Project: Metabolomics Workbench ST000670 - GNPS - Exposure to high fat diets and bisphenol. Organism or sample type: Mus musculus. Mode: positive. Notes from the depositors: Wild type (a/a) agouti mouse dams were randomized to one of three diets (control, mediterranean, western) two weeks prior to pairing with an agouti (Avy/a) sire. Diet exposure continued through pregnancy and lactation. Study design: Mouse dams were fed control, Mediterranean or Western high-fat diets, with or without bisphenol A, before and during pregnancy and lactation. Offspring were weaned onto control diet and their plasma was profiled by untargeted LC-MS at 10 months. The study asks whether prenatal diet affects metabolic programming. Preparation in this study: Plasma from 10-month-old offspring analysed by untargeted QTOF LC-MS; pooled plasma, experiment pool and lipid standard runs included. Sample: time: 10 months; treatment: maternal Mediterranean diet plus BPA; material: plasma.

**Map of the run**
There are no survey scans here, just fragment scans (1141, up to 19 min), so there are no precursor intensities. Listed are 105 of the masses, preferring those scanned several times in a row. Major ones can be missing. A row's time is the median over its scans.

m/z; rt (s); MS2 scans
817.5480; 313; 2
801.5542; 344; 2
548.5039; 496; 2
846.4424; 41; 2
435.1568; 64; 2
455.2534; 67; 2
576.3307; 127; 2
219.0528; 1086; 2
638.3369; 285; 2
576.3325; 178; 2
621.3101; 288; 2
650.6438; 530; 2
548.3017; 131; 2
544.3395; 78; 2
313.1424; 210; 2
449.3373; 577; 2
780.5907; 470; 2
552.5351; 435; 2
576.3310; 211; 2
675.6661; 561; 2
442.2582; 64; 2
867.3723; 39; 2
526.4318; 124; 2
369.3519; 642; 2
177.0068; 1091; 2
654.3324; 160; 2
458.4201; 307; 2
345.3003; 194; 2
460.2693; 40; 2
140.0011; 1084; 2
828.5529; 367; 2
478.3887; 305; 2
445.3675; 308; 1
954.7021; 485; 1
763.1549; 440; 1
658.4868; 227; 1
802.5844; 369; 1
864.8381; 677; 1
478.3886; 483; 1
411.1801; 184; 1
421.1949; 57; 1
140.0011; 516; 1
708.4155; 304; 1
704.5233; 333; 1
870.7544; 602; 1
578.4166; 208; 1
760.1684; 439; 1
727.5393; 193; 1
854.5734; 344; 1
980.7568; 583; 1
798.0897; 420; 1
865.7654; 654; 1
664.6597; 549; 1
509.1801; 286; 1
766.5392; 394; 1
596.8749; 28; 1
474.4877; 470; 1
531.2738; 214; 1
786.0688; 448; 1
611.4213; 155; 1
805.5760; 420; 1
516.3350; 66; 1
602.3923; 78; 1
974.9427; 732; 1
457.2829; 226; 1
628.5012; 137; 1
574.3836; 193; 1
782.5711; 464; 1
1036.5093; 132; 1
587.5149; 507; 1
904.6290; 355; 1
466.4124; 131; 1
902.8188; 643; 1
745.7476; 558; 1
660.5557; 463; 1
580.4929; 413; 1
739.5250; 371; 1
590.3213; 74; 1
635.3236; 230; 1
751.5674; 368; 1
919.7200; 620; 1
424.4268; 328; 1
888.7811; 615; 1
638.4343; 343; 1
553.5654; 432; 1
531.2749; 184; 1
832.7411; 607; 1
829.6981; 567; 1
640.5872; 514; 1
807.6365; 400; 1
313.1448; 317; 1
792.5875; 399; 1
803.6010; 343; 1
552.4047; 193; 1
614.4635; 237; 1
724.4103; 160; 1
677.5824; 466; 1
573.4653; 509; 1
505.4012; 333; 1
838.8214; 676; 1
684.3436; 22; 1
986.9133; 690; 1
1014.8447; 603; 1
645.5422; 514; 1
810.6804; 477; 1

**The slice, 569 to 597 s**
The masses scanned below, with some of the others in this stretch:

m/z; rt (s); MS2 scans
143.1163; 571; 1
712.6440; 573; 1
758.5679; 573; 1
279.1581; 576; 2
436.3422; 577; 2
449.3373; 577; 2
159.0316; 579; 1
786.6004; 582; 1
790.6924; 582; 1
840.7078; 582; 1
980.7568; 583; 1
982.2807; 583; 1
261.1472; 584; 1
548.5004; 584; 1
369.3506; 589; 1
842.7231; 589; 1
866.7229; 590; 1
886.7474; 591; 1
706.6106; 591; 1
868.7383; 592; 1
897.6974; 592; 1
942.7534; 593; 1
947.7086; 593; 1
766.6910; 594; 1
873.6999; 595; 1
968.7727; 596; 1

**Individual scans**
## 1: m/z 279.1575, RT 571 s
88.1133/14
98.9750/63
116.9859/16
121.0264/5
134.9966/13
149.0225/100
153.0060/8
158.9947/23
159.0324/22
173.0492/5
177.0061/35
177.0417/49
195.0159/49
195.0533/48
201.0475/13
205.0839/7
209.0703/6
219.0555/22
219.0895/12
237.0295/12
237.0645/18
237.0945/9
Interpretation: Likely formula C16H22O4 ([M+H]+, ion C16H23O4+). Some main peaks are unassigned, so the spectrum may be mixed.

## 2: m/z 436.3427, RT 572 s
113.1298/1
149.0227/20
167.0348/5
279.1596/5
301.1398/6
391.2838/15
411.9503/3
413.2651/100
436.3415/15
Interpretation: Mass differences fit C2H7N to 391.2838. The ion is C26H46NO4+. A better scan would help confirm this. Some main peaks are unassigned, so the spectrum may be mixed.

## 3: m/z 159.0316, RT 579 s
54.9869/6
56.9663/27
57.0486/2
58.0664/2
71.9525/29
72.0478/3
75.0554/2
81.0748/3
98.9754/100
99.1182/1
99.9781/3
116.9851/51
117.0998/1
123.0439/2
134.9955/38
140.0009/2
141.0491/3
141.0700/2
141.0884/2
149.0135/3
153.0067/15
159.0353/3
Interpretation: Reads as inorganic or metal-containing ion.

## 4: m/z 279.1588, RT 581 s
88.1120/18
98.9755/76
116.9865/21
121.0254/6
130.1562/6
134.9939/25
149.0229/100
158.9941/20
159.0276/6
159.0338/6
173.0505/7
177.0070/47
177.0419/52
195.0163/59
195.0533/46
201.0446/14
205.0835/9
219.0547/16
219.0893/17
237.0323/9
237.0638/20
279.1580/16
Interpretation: Likely formula C16H22O4 ([M+H]+, ion C16H23O4+). Some main peaks are unassigned, so the spectrum may be mixed.

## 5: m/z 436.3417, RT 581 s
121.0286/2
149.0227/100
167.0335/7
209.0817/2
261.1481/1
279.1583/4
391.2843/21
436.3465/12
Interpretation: Mass differences fit C2H7N to 391.2843. Likely formula C26H42O4 ([M+NH4]+, ion C26H46NO4+). Likely class: Benzene and substituted derivatives. A better scan would help confirm this.

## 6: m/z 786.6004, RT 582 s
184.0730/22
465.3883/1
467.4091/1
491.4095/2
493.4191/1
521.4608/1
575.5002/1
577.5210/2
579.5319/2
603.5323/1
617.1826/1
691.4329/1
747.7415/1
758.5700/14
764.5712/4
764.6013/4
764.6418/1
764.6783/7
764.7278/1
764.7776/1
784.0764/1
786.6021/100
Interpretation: Fragment formulas: 758.5700 C42H81NO8P+, 577.5210 C37H69O4+, 491.4095 C31H55O4+, 184.0730 C5H15NO4P+. Lipid: PC 36:2 (C44H84NO8P, [M+H]+).

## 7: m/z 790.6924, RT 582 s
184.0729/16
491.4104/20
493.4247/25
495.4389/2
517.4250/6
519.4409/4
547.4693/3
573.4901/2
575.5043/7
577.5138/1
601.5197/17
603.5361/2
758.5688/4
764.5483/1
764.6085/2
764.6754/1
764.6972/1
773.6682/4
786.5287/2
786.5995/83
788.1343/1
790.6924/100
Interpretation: Fragment formulas: 493.4247 C31H57O4+, 491.4104 C31H55O4+. [M+NH4]+ of TG 46:3, C49H88O6 (rule-based lipid annotation).

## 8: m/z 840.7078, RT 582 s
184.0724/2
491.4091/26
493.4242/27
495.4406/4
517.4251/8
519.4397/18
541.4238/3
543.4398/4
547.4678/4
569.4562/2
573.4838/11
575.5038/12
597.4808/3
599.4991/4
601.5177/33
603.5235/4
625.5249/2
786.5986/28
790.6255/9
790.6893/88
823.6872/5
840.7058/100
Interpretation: The ion is C53H94NO6+. Likely class: Glycerolipids.

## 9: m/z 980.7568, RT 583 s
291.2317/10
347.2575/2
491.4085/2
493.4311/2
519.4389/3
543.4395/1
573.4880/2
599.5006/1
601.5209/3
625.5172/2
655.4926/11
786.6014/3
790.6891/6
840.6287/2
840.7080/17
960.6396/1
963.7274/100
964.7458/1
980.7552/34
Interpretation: Mass differences fit NH3 to 963.7274. Best ion formula, uncertain: C58H103NNaO9+. Another ion of the same compound would help confirm this.

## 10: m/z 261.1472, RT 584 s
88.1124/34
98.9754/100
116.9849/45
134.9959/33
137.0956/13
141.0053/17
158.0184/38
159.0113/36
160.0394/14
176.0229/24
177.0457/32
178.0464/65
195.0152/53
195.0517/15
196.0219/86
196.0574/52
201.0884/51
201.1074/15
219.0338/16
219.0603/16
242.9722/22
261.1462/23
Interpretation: Best ion formula, uncertain: C16H21O3+. Another ion of the same compound would help confirm this. Some main peaks are unassigned, so the spectrum may be mixed.

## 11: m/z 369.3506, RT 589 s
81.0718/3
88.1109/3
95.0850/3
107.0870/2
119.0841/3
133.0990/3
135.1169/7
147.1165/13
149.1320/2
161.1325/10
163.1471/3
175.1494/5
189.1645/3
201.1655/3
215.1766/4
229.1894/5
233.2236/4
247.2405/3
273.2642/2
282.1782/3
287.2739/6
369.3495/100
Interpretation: The ion is C27H45+.

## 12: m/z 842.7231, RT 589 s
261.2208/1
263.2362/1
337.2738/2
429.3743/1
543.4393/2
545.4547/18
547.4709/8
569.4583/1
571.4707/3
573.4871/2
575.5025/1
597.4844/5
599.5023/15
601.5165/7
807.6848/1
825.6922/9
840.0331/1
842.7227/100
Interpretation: Fragment formulas: 599.5023 C39H67O4+, 545.4547 C35H61O4+. Lipid: TG 50:5 (C53H92O6, [M+NH4]+). Only the total of carbons and double bonds is known.

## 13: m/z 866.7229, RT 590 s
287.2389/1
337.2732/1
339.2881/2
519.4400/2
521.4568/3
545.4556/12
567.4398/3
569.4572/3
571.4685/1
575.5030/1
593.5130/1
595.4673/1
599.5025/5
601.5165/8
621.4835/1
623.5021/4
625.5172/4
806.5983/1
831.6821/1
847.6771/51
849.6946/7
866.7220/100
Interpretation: Mass differences fit NH3 to 849.6946. Peaks explained: 849.6946 C55H93O6+, 601.5165 C39H69O4+, 599.5025 C39H67O4+, 545.4556 C35H61O4+. Best ion formula, uncertain: C55H96NO6+.

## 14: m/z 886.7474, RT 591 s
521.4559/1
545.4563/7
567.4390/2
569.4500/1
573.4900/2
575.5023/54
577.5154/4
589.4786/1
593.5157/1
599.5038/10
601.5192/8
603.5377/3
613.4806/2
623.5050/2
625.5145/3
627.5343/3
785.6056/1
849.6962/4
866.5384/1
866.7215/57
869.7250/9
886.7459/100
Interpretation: The ion is C55H100NO7+. Likely class: Glycerolipids. A better scan would help confirm this.

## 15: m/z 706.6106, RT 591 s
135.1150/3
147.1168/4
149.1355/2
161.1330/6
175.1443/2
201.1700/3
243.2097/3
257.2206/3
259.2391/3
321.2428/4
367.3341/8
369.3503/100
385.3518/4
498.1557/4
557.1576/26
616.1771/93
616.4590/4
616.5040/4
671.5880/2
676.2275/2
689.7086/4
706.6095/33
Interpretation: The ion is C47H80NO3+. A better scan would help confirm this.

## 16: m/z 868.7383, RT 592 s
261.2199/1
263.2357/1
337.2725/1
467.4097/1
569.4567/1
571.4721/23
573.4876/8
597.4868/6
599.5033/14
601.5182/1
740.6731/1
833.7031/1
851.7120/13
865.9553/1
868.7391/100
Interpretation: triacylglycerol; TG 52:6; C55H94O6; [M+NH4]+. Sum composition; the individual chains are not resolved.

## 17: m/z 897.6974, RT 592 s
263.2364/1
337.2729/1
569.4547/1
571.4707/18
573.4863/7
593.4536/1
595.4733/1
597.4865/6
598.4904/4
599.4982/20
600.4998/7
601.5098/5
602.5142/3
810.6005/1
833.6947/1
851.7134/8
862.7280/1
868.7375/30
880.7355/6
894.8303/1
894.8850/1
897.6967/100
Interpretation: Best ion formula, uncertain: C57H94NaO6+. A better scan would help confirm this.

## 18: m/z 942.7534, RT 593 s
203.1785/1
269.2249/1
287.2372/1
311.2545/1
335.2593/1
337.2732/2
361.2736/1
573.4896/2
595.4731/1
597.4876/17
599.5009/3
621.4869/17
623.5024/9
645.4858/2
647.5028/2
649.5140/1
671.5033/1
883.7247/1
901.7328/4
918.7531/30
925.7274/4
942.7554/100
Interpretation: Mass differences fit NH3 to 925.7274. The ion is C61H100NO6+. Likely class: Glycerolipids.

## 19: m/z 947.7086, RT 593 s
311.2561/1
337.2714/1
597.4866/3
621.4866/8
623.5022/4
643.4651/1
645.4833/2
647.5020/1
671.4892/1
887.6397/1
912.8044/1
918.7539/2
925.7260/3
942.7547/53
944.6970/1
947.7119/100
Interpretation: Best ion formula, uncertain: C61H96NaO6+.

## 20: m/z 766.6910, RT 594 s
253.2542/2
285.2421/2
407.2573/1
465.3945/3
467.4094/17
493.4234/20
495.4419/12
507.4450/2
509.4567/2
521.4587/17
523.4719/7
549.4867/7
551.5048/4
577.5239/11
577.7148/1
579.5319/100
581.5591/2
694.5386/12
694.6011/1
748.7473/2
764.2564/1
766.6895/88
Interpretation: Assigned product ions: 579.5319 C37H71O4+, 521.4587 C33H61O4+, 493.4234 C31H57O4+. Likely formula C47H88O6 ([M+NH4]+, ion C47H92NO6+). Likely class: Glycerolipids.

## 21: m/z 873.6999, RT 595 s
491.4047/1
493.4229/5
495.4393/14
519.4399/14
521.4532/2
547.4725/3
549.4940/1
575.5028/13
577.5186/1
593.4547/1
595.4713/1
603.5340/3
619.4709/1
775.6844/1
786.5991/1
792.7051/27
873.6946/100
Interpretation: Appears at about the same time as scan 16, and the two masses fit one molecule, C55H94O6, as [M+NH4]+ there and [M+Na]+ here. That would make the ion C55H94NaO6+.

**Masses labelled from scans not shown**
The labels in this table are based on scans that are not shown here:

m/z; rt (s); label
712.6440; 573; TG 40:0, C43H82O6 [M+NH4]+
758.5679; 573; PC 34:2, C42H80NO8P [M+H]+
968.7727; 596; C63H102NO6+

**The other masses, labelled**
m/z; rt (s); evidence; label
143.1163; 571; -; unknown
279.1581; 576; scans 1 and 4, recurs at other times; probably C16H22O4 [M+H]+ (the spectrum may be mixed) (perhaps background, or a peak's tail)
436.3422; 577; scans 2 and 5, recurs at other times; probably C26H42O4 [M+NH4]+ (perhaps background, or a peak's tail)
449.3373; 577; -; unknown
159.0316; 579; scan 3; probably an inorganic or metal-containing ion
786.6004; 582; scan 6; PC 36:2, C44H84NO8P [M+H]+
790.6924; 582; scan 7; TG 46:3, C49H88O6 [M+NH4]+
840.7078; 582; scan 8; C53H94NO6+
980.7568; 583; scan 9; tentatively C58H103NNaO9+
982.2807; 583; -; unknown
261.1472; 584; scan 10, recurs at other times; tentatively C16H21O3+ (the spectrum may be mixed) (perhaps background, or a peak's tail)
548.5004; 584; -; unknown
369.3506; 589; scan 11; probably C27H45+
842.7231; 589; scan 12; TG 50:5, C53H92O6 [M+NH4]+
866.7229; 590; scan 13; tentatively C55H96NO6+
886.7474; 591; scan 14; probably C55H100NO7+
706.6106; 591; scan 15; probably C47H80NO3+
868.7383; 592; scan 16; TG 52:6, C55H94O6 [M+NH4]+
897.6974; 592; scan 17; tentatively C57H94NaO6+
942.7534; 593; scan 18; C61H100NO6+
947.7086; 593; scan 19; tentatively C61H96NaO6+
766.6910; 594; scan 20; probably C47H88O6 [M+NH4]+
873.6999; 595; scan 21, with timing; probably [M+Na]+ of the molecule that gives 868.7383 (TG 52:6)

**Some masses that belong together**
- At 592 s, 2 masses probably come from one molecule, TG 52:6 (C55H94O6): 868.7383 [M+NH4]+ and 873.6999 [M+Na]+.